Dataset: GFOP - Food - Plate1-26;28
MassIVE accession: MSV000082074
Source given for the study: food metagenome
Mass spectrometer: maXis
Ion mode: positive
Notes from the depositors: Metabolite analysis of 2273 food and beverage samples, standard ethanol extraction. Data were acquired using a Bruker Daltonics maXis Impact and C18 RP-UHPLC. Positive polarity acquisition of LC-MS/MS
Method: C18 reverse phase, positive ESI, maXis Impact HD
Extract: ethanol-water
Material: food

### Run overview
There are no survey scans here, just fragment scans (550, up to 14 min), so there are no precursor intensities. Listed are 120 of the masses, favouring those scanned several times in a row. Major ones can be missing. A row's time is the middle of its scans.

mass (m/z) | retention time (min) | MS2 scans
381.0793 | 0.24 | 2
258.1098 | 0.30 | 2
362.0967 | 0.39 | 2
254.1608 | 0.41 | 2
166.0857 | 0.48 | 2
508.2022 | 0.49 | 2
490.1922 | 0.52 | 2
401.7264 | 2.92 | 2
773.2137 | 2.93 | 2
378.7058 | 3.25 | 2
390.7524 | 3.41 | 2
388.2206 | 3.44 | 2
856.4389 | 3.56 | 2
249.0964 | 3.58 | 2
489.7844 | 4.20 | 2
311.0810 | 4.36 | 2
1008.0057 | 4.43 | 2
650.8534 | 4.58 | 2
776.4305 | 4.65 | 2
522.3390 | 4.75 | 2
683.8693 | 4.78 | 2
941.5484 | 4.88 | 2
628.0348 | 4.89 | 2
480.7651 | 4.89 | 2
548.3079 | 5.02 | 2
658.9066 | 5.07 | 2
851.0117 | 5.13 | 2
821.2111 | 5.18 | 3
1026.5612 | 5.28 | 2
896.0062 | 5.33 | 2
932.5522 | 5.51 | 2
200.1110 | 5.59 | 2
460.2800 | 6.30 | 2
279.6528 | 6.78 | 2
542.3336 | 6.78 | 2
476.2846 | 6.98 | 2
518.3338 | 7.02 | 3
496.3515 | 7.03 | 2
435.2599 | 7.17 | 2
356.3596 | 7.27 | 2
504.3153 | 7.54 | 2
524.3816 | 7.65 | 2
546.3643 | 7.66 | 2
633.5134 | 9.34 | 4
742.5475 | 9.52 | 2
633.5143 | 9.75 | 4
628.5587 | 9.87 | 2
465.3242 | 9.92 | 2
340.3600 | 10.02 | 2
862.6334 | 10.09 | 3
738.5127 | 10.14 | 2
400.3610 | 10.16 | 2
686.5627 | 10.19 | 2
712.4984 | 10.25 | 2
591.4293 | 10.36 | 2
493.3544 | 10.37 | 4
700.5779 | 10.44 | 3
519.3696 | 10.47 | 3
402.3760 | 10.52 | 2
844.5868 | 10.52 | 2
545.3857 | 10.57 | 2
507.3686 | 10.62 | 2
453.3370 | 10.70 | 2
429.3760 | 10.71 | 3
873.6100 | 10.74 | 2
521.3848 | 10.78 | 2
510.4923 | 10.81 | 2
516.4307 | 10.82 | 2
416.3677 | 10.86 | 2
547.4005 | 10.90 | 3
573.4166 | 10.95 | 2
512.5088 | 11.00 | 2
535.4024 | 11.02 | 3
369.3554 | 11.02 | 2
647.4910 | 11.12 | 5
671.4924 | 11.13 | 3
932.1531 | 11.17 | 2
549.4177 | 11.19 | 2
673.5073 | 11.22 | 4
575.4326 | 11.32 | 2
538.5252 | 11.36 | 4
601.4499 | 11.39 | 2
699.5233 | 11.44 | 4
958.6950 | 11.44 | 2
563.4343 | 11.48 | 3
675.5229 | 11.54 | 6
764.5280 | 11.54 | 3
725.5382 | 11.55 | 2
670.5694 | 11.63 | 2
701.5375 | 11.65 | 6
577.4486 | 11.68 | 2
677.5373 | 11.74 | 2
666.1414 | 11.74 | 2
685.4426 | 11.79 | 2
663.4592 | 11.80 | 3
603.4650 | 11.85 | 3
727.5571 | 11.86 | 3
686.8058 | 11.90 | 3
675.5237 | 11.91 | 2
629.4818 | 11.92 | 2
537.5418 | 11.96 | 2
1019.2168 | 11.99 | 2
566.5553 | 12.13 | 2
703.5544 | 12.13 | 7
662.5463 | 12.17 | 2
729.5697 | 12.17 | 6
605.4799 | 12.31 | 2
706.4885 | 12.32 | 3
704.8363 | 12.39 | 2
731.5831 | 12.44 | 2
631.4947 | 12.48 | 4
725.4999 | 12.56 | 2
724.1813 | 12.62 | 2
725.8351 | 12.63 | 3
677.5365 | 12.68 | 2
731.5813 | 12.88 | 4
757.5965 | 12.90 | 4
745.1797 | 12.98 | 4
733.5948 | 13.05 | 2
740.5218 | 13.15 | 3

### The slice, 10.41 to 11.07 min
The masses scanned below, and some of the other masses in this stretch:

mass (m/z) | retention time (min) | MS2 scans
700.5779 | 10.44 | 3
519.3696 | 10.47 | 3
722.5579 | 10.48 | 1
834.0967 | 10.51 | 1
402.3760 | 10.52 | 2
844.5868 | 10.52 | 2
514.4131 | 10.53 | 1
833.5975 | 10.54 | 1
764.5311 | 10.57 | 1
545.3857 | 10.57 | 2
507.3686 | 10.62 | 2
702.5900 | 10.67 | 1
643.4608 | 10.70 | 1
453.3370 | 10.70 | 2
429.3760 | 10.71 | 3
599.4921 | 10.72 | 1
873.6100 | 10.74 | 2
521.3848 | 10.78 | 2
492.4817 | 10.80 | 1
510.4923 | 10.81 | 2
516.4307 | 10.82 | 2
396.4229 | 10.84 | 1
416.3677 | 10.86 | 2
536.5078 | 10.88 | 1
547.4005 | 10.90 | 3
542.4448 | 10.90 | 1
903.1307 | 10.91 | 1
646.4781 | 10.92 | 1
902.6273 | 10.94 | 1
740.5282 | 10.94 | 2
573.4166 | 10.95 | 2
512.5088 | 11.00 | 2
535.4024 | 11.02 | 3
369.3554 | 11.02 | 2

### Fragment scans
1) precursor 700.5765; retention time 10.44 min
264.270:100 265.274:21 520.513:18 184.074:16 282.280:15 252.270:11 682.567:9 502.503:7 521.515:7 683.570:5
Tentative: HexCer 18:1;O2/16:0 (C40H77NO8, [M+H]+). Double-bond positions are not determined.
Peaks: 252.270 C17H34N+ | 264.270 C18H34N+ | 282.280 C18H36NO+ | 682.567 C40H76NO7+

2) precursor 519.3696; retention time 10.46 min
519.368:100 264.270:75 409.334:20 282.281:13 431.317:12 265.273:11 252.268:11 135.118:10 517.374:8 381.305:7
Ion formula probably C29H52NaO6+. A better scan would help confirm this.

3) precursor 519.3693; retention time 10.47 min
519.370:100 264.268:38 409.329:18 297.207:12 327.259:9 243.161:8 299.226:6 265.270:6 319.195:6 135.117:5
The ion is C29H52NaO6+.

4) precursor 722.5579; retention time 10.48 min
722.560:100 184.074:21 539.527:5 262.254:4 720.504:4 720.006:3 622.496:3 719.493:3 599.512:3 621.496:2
Elutes with scan 1, and the two masses fit one molecule, C40H77NO8, as [M+H]+ there and [M+Na]+ here. From this scan alone: Ranked ion formulas (unconfirmed): C42H76NO8+ 0.12.

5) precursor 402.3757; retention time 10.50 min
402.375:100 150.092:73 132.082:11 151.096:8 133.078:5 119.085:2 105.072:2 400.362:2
Ion formula probably C27H48NO+. A better scan would help confirm this. (p = 0.72).
Peaks: 132.082 C9H10N+ | 150.092 C9H12NO+ | 402.375 precursor
Candidates for C27H47NO [M+H]+, with the chance of each: 0.11 N-octadecyl-3-phenylpropanamide, CCCCCCCCCCCCCCCCCCNC(=O)CCc1ccccc1 | 0.07 CCCCCCCCCCCCCCCCCCNC(=O)c1ccc(CC)cc1 (in silico) | 0.82 other

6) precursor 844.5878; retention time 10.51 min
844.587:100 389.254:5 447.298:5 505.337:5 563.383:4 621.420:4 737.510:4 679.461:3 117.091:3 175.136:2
Ion formula probably C49H83NO8P+. A better scan would help confirm this. (p = 0.69).
Peaks: 117.091 C6H13O2+ | 563.383 C33H56O5P+ | 737.510 C42H74O8P+ | 844.587 precursor

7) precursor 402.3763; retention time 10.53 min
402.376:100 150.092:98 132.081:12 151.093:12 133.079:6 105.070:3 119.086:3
Ion formula probably C27H48NO+. A better scan would help confirm this. (p = 0.67).
Peaks: 132.081 C9H10N+ | 150.092 C9H12NO+ | 402.376 precursor
Candidates for C27H47NO [M+H]+, with the chance of each: 0.11 N-octadecyl-3-phenylpropanamide, CCCCCCCCCCCCCCCCCCNC(=O)CCc1ccccc1 | 0.07 CCCCCCCCCCCCCCCCCCNC(=O)c1ccc(CC)cc1 (in silico) | 0.82 other

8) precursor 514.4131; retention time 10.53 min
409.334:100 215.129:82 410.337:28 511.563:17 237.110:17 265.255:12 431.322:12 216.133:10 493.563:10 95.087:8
The ion is C29H56NO6+. (p = 0.95). Class: Glycerolipids.
Peaks: 215.129 C11H19O4+ | 237.110 C13H17O4+

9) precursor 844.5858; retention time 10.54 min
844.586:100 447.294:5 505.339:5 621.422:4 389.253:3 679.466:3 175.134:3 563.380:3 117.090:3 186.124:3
Ion formula probably C49H83NO8P+. A better scan would help confirm this.

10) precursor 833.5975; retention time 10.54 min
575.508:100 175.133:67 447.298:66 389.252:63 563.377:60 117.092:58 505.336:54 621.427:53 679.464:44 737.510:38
Unknown.

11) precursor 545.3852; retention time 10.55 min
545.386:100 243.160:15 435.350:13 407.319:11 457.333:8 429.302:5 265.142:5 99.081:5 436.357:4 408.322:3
Ion formula probably C31H54NaO6+.
Peaks: 99.081 C6H11O+ | 243.160 C13H23O4+ | 407.319 C25H43O4+ | 435.350 C27H47O4+ | 457.333 C29H45O4+ | 545.386 precursor

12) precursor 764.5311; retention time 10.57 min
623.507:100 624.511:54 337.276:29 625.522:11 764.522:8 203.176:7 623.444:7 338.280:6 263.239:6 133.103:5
Likely formula C43H74NO8P ([M+H]+, ion C43H75NO8P+). (p = 0.97). Class: Glycerophospholipids.
Peaks: 263.239 C18H31O+ | 623.444 C36H64O6P+ | 623.507 C41H67O4+ | 624.511 C37H71NO4P+ | 625.522 C41H69O4+ | 764.522 precursor

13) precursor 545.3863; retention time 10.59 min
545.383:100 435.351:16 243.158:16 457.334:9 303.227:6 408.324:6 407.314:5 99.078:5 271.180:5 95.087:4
Ion formula probably C31H54NaO6+. A better scan would help confirm this. (p = 0.65).
Peaks: 303.227 C18H32NaO2+ | 457.334 C29H45O4+ | 545.383 precursor

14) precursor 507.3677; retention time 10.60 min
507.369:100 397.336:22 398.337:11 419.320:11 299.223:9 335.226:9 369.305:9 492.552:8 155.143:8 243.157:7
Ion formula probably C28H52NaO6+. A better scan would help confirm this.

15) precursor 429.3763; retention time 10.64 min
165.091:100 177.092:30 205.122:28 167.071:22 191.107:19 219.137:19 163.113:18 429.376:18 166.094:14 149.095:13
Ion formula probably C29H49O2+. (p = 0.58).
Peaks: 149.095 C10H13O+ | 163.113 C11H15O+ | 165.091 C10H13O2+ | 177.092 C11H13O2+ | 191.107 C12H15O2+ | 205.122 C13H17O2+ | 219.137 C14H19O2+ | 429.376 precursor

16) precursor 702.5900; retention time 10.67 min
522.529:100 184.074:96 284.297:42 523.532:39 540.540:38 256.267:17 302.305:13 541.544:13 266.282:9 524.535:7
Ion C40H80NO8+; neutral C40H79NO8, RDBE 2; structure open.
Peaks: 266.282 C18H36N+ | 284.297 C18H38NO+ | 302.305 C18H40NO2+ | 522.529 C34H68NO2+

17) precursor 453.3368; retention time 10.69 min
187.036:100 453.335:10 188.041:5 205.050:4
Ion formula probably C28H46NaO3+. This ion alone may not settle the call. (p = 0.67).
Peaks: 187.036 C9H8NaO3+ | 453.335 precursor

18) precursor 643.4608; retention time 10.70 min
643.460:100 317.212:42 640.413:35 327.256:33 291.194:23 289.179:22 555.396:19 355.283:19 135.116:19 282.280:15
No annotation.

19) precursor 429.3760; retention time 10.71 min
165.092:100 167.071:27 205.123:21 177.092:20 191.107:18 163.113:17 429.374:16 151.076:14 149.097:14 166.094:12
Likely formula C29H48O2 ([M+H]+, ion C29H49O2+). (p = 0.71). Class: Prenol lipids.
Peaks: 149.097 C10H13O+ | 151.076 C9H11O2+ | 163.113 C11H15O+ | 165.092 C10H13O2+ | 177.092 C11H13O2+ | 191.107 C12H15O2+ | 205.123 C13H17O2+ | 429.374 precursor

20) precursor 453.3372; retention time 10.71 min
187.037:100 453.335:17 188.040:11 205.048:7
Ion formula probably C28H46NaO3+. (p = 0.58).
Candidates for C28H46O3 [M+Na]+, with the chance of each: 0.11 Cc1c(O)cc2c(c1C=O)OC(C)(CCCC(C)CCCC(C)CCCC(C)C)CC2 | 0.10 Cc1cc(O)c(C=O)c2c1OC(C)(CCCC(C)CCCC(C)CCCC(C)C)CC2 | 0.06 CC(=O)c1c(O)ccc2c1OC(C)(CCCC(C)CCCC(C)CCCC(C)C)CC2 | 0.04 CC(=O)c1cc2c(cc1O)OC(C)(CCCC(C)CCCC(C)CCCC(C)C)CC2 | 0.69 other

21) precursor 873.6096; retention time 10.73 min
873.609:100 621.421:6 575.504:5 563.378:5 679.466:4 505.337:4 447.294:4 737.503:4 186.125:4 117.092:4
A weak lead: PC 42:9, C50H82NO8P, [M+NH4]+. A better scan would help confirm this. (p = 0.66).
Peaks: 117.092 C6H13O2+ | 873.609 precursor

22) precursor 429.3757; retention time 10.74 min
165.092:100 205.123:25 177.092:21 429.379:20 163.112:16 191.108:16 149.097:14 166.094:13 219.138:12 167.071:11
The ion is C29H49O2+. (p = 0.94). Class: Prenol lipids. A better scan would help confirm this.
Peaks: 149.097 C10H13O+ | 163.112 C11H15O+ | 165.092 C10H13O2+ | 177.092 C11H13O2+ | 191.108 C12H15O2+ | 205.123 C13H17O2+ | 219.138 C14H19O2+

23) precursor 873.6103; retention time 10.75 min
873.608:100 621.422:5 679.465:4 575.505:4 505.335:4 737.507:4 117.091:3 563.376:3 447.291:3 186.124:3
A weak lead: PC 42:9, C50H82NO8P, [M+NH4]+. A better scan would help confirm this. (p = 0.66).
Peaks: 117.091 C6H13O2+ | 563.376 C36H51O5+ | 873.608 precursor

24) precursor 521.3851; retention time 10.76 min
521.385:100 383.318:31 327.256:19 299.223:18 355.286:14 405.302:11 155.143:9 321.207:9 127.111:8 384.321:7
Likely formula C29H54O6 ([M+Na]+, ion C29H54NaO6+). (p = 0.84). Class: Glycerolipids. A better scan would help confirm this.
Peaks: 127.111 C8H15O+ | 155.143 C10H19O+ | 299.223 C17H31O4+ | 327.256 C19H35O4+ | 355.286 C21H39O4+ | 383.318 C23H43O4+ | 521.385 precursor

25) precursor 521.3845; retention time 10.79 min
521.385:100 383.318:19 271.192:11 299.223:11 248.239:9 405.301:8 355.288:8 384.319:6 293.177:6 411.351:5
Likely formula C29H54O6 ([M+Na]+, ion C29H54NaO6+). (p = 0.88). Class: Glycerolipids. A better scan would help confirm this.
Peaks: 271.192 C15H27O4+ | 299.223 C17H31O4+ | 383.318 C23H43O4+ | 405.301 C23H42NaO4+ | 521.385 precursor

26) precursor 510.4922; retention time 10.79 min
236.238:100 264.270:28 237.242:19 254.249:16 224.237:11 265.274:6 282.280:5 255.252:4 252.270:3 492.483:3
Likely the lipid Cer 32:1;O2 (C32H63NO3, [M+H]+). (p = 0.84).
Peaks: 224.237 C15H30N+ | 236.238 C16H30N+ | 254.249 C16H32NO+ | 264.270 C18H34N+ | 282.280 C18H36NO+

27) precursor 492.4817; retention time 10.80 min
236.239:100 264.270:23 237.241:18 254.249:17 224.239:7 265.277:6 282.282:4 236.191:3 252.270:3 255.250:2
Comes out with scan 26, and together they fit one molecule, C32H63NO3, as [M+H]+ there and [M+H-H2O]+ here. A weak lead: Cer 32:1;O2, C32H63NO3, [M+H-H2O]+. (p = 0.59).
Peaks: 224.239 C15H30N+ | 236.239 C16H30N+ | 254.249 C16H32NO+ | 264.270 C18H34N+

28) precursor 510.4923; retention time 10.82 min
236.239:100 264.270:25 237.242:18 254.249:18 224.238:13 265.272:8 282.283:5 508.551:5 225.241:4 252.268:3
Likely the lipid Cer 32:1;O2 (C32H63NO3, [M+H]+). (p = 0.83).
Peaks: 224.238 C15H30N+ | 236.239 C16H30N+ | 254.249 C16H32NO+ | 264.270 C18H34N+

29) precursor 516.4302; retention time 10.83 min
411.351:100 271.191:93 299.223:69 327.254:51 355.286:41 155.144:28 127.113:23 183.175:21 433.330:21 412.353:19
Appears at about the same time as scan 24, and the two masses fit one molecule, C29H54O6, as [M+Na]+ there and [M+NH4]+ here. So this ion is probably C29H58NO6+.
Peaks: 155.144 C10H19O+ | 183.175 C12H23O+ | 271.191 C15H27O4+ | 299.223 C17H31O4+ | 327.254 C19H35O4+ | 355.286 C21H39O4+

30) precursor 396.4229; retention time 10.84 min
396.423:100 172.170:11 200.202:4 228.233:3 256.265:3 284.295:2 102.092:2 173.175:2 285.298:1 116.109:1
Likely formula C26H53NO ([M+H]+, ion C26H54NO+). A better scan would help confirm this. (p = 0.75).
Peaks: 102.092 C5H12NO+ | 172.170 C10H22NO+ | 200.202 C12H26NO+ | 228.233 C14H30NO+ | 256.265 C16H34NO+ | 284.295 C18H38NO+ | 396.423 precursor
Candidates for C26H53NO [M+H]+, with the chance of each: 0.38 N-octyloctadecanamide, CCCCCCCCCCCCCCCCCC(=O)NCCCCCCCC | 0.15 16-methyl-N-octylheptadecanamide, CCCCCCCCNC(=O)CCCCCCCCCCCCCCC(C)C | 0.13 N-hexadecyldecanamide, CCCCCCCCCCCCCCCCNC(=O)CCCCCCCCC | 0.34 other

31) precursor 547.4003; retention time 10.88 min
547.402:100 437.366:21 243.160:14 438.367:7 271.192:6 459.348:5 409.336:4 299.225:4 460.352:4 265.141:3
Ion formula probably C31H56NaO6+.
Peaks: 243.160 C13H23O4+ | 271.192 C15H27O4+ | 437.366 C27H49O4+ | 547.402 precursor

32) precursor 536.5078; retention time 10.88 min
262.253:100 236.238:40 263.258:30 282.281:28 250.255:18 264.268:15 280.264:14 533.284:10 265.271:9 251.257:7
Likely formula C34H65NO3 ([M+H]+, ion C34H66NO3+). (p = 0.96).
Peaks: 236.238 C16H30N+ | 250.255 C17H32N+ | 262.253 C18H32N+ | 264.268 C18H34N+ | 280.264 C18H34NO+ | 282.281 C18H36NO+

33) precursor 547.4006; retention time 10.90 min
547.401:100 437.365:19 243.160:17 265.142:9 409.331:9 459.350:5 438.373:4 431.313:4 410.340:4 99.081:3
Ion formula probably C31H56NaO6+.
Peaks: 99.081 C6H11O+ | 243.160 C13H23O4+ | 431.313 C25H44NaO4+ | 437.365 C27H49O4+ | 459.350 C29H47O4+ | 547.401 precursor

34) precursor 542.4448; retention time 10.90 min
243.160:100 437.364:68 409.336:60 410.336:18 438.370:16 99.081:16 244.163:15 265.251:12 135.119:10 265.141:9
The ion is C31H60NO6+. (p = 1.00). Class: Glycerolipids.
Peaks: 99.081 C6H11O+ | 243.160 C13H23O4+ | 265.141 C15H21O4+ | 265.251 C18H33O+ | 437.364 C27H49O4+

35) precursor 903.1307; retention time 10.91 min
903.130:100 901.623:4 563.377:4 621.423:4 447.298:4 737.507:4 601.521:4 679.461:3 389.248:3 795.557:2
Unassigned.

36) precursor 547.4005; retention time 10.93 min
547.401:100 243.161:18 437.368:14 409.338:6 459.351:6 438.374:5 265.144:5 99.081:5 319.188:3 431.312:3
Ion formula probably C31H56NaO6+.
Peaks: 99.081 C6H11O+ | 243.161 C13H23O4+ | 265.144 C15H21O4+ | 319.188 C17H28NaO4+ | 431.312 C25H44NaO4+ | 547.401 precursor

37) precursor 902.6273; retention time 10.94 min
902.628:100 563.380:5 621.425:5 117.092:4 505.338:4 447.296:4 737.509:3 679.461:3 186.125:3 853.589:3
By mass alone: 117.092 C6H13O2+.

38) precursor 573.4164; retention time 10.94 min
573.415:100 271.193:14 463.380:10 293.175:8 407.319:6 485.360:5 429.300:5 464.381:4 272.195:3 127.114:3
Ion formula probably C33H58NaO6+.
Peaks: 271.193 C15H27O4+ | 293.175 C17H25O4+ | 407.319 C25H43O4+ | 429.300 C25H42NaO4+ | 463.380 C29H51O4+ | 573.415 precursor

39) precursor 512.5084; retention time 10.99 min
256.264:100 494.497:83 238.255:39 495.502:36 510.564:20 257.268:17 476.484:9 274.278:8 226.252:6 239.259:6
Likely formula C32H65NO3 ([M+H]+, ion C32H66NO3+). (p = 0.99).
Peaks: 226.252 C15H32N+ | 238.255 C16H32N+ | 256.264 C16H34NO+ | 476.484 C32H62NO+

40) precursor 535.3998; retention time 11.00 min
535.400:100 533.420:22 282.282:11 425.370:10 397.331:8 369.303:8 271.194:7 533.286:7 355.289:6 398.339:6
Ion formula probably C30H56NaO6+. A better scan would help confirm this.

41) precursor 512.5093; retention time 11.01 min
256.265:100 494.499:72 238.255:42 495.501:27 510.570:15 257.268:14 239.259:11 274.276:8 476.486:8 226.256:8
Likely formula C32H65NO3 ([M+H]+, ion C32H66NO3+). (p = 0.99). Class: Sphingolipids.
Peaks: 238.255 C16H32N+ | 256.265 C16H34NO+ | 274.276 C16H36NO2+ | 476.486 C32H62NO+

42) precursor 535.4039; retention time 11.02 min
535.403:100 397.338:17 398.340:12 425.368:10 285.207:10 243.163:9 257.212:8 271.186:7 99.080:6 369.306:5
No confident match or formula.

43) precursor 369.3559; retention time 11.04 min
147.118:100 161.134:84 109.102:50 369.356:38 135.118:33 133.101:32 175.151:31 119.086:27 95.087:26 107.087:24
By mass alone: 147.118 C11H15+, 135.118 C10H15+, 133.101 C10H13+, 119.086 C9H11+, 109.102 C8H13+, 95.087 C7H11+.

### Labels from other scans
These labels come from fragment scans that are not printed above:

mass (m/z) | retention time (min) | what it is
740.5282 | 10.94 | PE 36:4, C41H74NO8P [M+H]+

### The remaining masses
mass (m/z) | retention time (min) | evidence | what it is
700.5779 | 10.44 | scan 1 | tentatively HexCer 18:1;O2/16:0 or an isomer, C40H77NO8 [M+H]+
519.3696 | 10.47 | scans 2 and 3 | tentatively C29H52NaO6+
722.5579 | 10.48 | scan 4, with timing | probably [M+Na]+ of the molecule that gives 700.5779 (tentatively HexCer 18:1;O2/16:0 or an isomer)
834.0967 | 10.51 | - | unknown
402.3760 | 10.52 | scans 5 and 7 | tentatively C27H48NO+
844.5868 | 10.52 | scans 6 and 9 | tentatively C49H83NO8P+
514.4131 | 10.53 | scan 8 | C29H56NO6+
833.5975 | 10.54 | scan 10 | unknown
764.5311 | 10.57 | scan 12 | probably C43H74NO8P [M+H]+
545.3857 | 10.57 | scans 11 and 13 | tentatively C31H54NaO6+
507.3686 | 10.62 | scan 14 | tentatively C28H52NaO6+
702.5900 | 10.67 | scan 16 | C40H80NO8+
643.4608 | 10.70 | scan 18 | unknown
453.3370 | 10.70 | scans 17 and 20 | tentatively C28H46NaO3+
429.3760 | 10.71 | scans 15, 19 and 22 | probably C29H48O2 [M+H]+
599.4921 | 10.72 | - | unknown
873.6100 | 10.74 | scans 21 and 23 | tentatively PC 42:9, C50H82NO8P [M+NH4]+
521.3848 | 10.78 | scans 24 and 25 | probably C29H54O6 [M+Na]+
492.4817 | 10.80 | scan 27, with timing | probably [M+H-H2O]+ of the molecule that gives 510.4923 (likely Cer 32:1;O2)
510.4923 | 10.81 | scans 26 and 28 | likely Cer 32:1;O2, C32H63NO3 [M+H]+
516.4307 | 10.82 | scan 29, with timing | probably [M+NH4]+ of the molecule that gives 521.3848 (C29H54O6)
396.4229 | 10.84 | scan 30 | probably C26H53NO [M+H]+
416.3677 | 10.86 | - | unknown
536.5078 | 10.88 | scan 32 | probably C34H65NO3 [M+H]+
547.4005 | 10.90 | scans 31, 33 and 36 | tentatively C31H56NaO6+
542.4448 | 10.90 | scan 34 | C31H60NO6+
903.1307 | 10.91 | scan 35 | unknown
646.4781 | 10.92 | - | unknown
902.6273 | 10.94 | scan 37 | unknown
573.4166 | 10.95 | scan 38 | tentatively C33H58NaO6+
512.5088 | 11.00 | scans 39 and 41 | probably C32H65NO3 [M+H]+
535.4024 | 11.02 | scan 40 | tentatively C30H56NaO6+
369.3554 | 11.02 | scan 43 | unknown

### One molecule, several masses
- At 10.44 min, 2 masses probably come from one molecule, tentatively HexCer 18:1;O2/16:0 or an isomer (C40H77NO8): 700.5779 [M+H]+ and 722.5579 [M+Na]+.
- At 10.78 min, 2 masses probably come from one molecule, C29H54O6: 521.3848 [M+Na]+ and 516.4307 [M+NH4]+.
- At 10.81 min, 2 masses probably come from one molecule, likely Cer 32:1;O2 (C32H63NO3): 510.4923 [M+H]+ and 492.4817 [M+H-H2O]+.